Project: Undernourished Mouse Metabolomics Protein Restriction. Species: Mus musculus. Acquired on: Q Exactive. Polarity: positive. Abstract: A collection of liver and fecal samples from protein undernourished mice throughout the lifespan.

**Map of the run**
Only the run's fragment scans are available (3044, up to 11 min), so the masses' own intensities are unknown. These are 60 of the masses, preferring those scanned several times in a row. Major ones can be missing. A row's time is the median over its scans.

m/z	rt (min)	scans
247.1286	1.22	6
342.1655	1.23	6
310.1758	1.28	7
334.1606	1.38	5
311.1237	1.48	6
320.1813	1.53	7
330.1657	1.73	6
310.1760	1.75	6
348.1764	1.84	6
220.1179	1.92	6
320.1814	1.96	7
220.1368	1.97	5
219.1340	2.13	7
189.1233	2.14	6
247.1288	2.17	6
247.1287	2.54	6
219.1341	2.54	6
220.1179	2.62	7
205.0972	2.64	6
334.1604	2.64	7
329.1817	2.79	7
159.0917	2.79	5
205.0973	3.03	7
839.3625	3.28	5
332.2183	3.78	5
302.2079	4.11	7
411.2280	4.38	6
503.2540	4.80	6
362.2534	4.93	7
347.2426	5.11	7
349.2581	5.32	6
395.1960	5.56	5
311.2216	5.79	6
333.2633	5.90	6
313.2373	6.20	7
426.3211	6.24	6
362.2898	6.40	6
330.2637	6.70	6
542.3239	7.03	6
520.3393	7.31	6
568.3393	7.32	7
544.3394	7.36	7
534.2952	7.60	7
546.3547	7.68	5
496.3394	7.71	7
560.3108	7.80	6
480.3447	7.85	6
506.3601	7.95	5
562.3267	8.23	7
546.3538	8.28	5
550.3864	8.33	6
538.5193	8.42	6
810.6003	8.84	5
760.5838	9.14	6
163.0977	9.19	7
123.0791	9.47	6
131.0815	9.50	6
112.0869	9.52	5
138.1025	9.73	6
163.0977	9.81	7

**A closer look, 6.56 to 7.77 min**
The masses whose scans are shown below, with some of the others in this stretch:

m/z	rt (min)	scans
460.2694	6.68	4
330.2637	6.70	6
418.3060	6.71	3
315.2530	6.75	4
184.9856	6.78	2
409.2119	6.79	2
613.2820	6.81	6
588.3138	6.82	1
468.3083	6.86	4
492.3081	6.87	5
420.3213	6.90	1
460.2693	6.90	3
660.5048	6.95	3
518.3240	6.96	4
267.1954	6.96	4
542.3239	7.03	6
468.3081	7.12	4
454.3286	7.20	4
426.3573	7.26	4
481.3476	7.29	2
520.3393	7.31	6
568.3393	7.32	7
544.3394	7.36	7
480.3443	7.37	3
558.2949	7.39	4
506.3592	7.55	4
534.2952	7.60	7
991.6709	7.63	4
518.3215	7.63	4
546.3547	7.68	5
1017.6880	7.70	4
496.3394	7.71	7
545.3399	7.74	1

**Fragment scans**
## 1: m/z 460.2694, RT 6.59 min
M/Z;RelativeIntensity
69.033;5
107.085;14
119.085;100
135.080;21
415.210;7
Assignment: Best ion formula, uncertain: C26H38NO6+. A better scan would help confirm this.
Peak assignments: 69.033 = C4H5O+ | 107.085 = C8H11+ | 119.085 = C9H11+ | 135.080 = C9H11O+ | 415.210 = C24H31O6+ (loss of C2H7N)

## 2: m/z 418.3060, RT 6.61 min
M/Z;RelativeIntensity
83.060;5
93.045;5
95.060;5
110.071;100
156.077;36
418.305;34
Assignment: A weak lead: FA 18:2 amide of histidine, C24H39N3O3, [M+H]+.
Peak assignments: 83.060 = C4H7N2+ | 93.045 = C5H5N2+ | 95.060 = C5H7N2+ | 110.071 = C5H8N3+ | 156.077 = C6H10N3O2+ | 418.305 = C24H40N3O3+ precursor

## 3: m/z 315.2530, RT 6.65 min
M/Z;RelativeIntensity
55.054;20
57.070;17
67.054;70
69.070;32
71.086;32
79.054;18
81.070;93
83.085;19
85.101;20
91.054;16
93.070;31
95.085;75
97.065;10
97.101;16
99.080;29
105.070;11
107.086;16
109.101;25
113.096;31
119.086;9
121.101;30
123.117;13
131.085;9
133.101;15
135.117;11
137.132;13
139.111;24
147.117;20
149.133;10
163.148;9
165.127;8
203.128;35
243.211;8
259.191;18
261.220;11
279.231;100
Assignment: Likely formula C18H34O4 ([M+H]+, ion C18H35O4+).
Peak assignments: 55.054 = C4H7+ | 57.070 = C4H9+ | 67.054 = C5H7+ | 69.070 = C5H9+ | 71.086 = C5H11+ | 79.054 = C6H7+ | 81.070 = C6H9+ | 83.085 = C6H11+ | 85.101 = C6H13+ | 91.054 = C7H7+ | 93.070 = C7H9+ | 95.085 = C7H11+ | 97.065 = C6H9O+ | 97.101 = C7H13+ | 99.080 = C6H11O+ | 105.070 = C8H9+ | 107.086 = C8H11+ | 109.101 = C8H13+ | 113.096 = C7H13O+ | 119.086 = C9H11+ | 121.101 = C9H13+ | 123.117 = C9H15+ | 131.085 = C10H11+ | 133.101 = C10H13+ | 135.117 = C10H15+ | 137.132 = C10H17+ | 139.111 = C9H15O+ | 147.117 = C11H15+ | 149.133 = C11H17+ | 163.148 = C12H19+ | 165.127 = C11H17O+ | 203.128 = C10H19O4+ | 243.211 = C18H27+ | 259.191 = C14H27O4+ (loss of C4H8) | 261.220 = C18H29O+ (loss of 3 H2O) | 279.231 = C18H31O2+ (loss of 2 H2O)

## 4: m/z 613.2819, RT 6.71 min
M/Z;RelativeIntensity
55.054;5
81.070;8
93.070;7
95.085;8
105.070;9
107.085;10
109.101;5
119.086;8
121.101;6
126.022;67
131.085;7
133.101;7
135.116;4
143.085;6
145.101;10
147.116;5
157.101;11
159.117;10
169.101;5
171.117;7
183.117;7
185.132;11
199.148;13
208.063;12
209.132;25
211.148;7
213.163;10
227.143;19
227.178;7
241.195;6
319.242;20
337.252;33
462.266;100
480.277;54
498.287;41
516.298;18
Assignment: The ion is C26H49N2O10S2+. Class: Steroids and steroid derivatives.
Peak assignments: 55.054 = C4H7+ | 81.070 = C6H9+ | 93.070 = C7H9+ | 95.085 = C7H11+ | 105.070 = C8H9+ | 107.085 = C8H11+ | 109.101 = C8H13+ | 119.086 = C9H11+ | 121.101 = C9H13+ | 126.022 = C2H8NO3S+ | 131.085 = C10H11+ | 133.101 = C10H13+ | 135.116 = C10H15+ | 143.085 = C11H11+ | 145.101 = C11H13+ | 147.116 = C11H15+ | 157.101 = C12H13+ | 159.117 = C12H15+ | 169.101 = C13H13+ | 171.117 = C13H15+ | 183.117 = C14H15+ | 185.132 = C14H17+ | 199.148 = C15H19+ | 208.063 = C7H14NO4S+ | 211.148 = C16H19+ | 213.163 = C16H21+ | 227.143 = C16H19O+ | 241.195 = C18H25+ | 516.298 = C26H46NO7S+ (loss of H3NO3S)

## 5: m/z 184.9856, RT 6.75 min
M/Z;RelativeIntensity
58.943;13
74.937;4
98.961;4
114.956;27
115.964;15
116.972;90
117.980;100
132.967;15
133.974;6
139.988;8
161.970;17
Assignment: Reads as inorganic or metal-containing ion.

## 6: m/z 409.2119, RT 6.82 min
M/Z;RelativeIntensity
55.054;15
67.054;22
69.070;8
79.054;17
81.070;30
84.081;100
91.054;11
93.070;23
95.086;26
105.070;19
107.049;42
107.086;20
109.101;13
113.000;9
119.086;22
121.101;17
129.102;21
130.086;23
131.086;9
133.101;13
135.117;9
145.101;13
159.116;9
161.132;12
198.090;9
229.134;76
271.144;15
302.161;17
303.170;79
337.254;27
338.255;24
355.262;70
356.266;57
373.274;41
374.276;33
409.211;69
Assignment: By mass alone: 161.132 C12H17+, 145.101 C11H13+, 135.117 C10H15+, 133.101 C10H13+, 131.086 C10H11+, 130.086 C6H12NO2+, 129.102 C6H13N2O+, 121.101 C9H13+, 119.086 C9H11+, 109.101 C8H13+, 107.086 C8H11+, 107.049 C7H7O+, 105.070 C8H9+, 95.086 C7H11+, 93.070 C7H9+, 91.054 C7H7+, 84.081 C5H10N+, 81.070 C6H9+, 79.054 C6H7+, 69.070 C5H9+, 67.054 C5H7+, 55.054 C4H7+. Commonly read as 84.081 (lysine or pipecolate immonium), though other structures fit. Tentative formulas, best first: C24H29N2O4+, score 0.34. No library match.

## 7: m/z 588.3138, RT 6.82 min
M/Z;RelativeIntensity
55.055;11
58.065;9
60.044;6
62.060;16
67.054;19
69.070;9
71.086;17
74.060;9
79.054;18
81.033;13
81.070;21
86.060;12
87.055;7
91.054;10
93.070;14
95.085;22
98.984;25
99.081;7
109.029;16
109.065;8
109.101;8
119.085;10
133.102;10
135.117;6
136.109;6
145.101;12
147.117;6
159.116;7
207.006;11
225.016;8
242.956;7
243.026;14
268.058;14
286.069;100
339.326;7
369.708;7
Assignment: Best ion formula, uncertain: C25H51NO12P+. A better scan would help confirm this.
Peak assignments: 55.055 = C4H7+ | 58.065 = C3H8N+ | 60.044 = C2H6NO+ | 62.060 = C2H8NO+ | 67.054 = C5H7+ | 69.070 = C5H9+ | 71.086 = C5H11+ | 74.060 = C3H8NO+ | 79.054 = C6H7+ | 81.033 = C5H5O+ | 81.070 = C6H9+ | 86.060 = C4H8NO+ | 91.054 = C7H7+ | 93.070 = C7H9+ | 95.085 = C7H11+ | 98.984 = H4O4P+ | 99.081 = C6H11O+ | 109.029 = C6H5O2+ | 109.065 = C7H9O+ | 109.101 = C8H13+ | 119.085 = C9H11+ | 133.102 = C10H13+ | 135.117 = C10H15+ | 145.101 = C11H13+ | 147.117 = C11H15+ | 159.116 = C12H15+ | 207.006 = C6H8O6P+ | 225.016 = C6H10O7P+ | 243.026 = C6H12O8P+ | 268.058 = C8H15NO7P+ | 286.069 = C8H17NO8P+ | 339.326 = C22H43O2+

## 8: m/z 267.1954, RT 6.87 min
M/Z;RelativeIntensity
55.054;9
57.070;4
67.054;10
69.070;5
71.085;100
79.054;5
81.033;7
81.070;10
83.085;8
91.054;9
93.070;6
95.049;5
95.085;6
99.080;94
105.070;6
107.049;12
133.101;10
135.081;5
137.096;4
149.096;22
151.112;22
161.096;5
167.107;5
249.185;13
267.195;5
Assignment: A weak lead: FA 16:3;O, C16H26O3, [M+H]+.
Peak assignments: 55.054 = C4H7+ | 57.070 = C4H9+ | 67.054 = C5H7+ | 69.070 = C5H9+ | 71.085 = C5H11+ | 79.054 = C6H7+ | 81.033 = C5H5O+ | 81.070 = C6H9+ | 83.085 = C6H11+ | 91.054 = C7H7+ | 93.070 = C7H9+ | 95.049 = C6H7O+ | 95.085 = C7H11+ | 99.080 = C6H11O+ | 105.070 = C8H9+ | 107.049 = C7H7O+ | 133.101 = C10H13+ | 135.081 = C9H11O+ | 137.096 = C9H13O+ | 149.096 = C10H13O+ | 151.112 = C10H15O+ | 167.107 = C10H15O2+ | 249.185 = C16H25O2+ (loss of H2O) | 267.195 = C16H27O3+ precursor

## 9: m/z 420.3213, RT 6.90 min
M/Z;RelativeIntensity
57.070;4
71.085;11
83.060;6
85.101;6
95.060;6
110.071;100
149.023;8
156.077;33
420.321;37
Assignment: A weak lead: FA 18:1 amide of histidine, C24H41N3O3, [M+H]+.
Peak assignments: 57.070 = C4H9+ | 71.085 = C5H11+ | 83.060 = C4H7N2+ | 85.101 = C6H13+ | 95.060 = C5H7N2+ | 110.071 = C5H8N3+ | 149.023 = C8H5O3+ | 156.077 = C6H10N3O2+ | 420.321 = C24H42N3O3+ precursor

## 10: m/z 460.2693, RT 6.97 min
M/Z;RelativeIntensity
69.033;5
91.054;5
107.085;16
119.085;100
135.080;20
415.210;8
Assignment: Best ion formula, uncertain: C26H38NO6+. A better scan would help confirm this.
Peak assignments: 69.033 = C4H5O+ | 91.054 = C7H7+ | 107.085 = C8H11+ | 119.085 = C9H11+ | 135.080 = C9H11O+ | 415.210 = C24H31O6+ (loss of C2H7N)

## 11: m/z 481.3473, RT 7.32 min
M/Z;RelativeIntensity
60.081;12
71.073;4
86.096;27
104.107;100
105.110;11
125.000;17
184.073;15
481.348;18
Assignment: Probably LPC O-16:1, C24H50NO6P, as [M+H]+. What was isolated is the M+1 isotope of that ion.

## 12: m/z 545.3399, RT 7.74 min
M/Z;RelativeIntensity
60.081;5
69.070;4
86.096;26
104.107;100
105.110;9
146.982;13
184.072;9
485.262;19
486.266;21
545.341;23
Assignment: Best ion formula, uncertain: C26H52NNaO7P+. What was isolated is the M+1 isotope of that ion.

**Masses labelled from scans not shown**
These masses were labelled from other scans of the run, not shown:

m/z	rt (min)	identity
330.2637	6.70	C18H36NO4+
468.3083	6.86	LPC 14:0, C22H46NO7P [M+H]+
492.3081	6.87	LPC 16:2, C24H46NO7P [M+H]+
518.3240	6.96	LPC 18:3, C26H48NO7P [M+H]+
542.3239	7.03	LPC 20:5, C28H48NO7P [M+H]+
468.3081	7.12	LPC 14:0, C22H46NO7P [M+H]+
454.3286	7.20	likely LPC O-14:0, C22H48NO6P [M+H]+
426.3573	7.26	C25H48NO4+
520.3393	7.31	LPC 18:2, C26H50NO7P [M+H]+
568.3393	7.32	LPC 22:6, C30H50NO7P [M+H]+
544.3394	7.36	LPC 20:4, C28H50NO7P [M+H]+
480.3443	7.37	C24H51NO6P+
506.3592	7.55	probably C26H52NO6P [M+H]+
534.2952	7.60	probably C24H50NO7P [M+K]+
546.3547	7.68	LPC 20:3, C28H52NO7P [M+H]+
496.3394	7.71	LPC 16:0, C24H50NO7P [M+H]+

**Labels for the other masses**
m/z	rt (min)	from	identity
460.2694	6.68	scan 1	tentatively C26H38NO6+
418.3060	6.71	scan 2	tentatively FA 18:2 amide of histidine, C24H39N3O3 [M+H]+
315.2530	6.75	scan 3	probably C18H34O4 [M+H]+
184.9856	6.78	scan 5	probably an inorganic or metal-containing ion
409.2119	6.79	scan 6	no label
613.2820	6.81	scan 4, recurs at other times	C26H49N2O10S2+ (perhaps background, or a peak's tail)
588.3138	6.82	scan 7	tentatively C25H51NO12P+
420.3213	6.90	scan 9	tentatively FA 18:1 amide of histidine, C24H41N3O3 [M+H]+
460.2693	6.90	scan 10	tentatively C26H38NO6+
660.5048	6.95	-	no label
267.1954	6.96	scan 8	tentatively FA 16:3;O, C16H26O3 [M+H]+
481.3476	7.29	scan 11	perhaps an isotope peak of C24H51NO6P+
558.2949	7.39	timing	probably [M+K]+ of the molecule that gives 520.3393 (LPC 18:2)
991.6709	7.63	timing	probably [2M+H]+ of the molecule that gives 496.3394 (LPC 16:0)
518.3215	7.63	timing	probably [M+Na]+ of the molecule that gives 496.3394 (LPC 16:0)
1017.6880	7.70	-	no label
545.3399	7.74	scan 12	perhaps an isotope peak of C26H52NNaO7P+

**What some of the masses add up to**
- At 7.31 min, 2 masses probably come from one molecule, LPC 18:2 (C26H50NO7P): 520.3393 [M+H]+ and 558.2949 [M+K]+.
- At 7.71 min, 3 masses probably come from one molecule, LPC 16:0 (C24H50NO7P): 496.3394 [M+H]+, 518.3215 [M+Na]+ and 991.6709 [2M+H]+.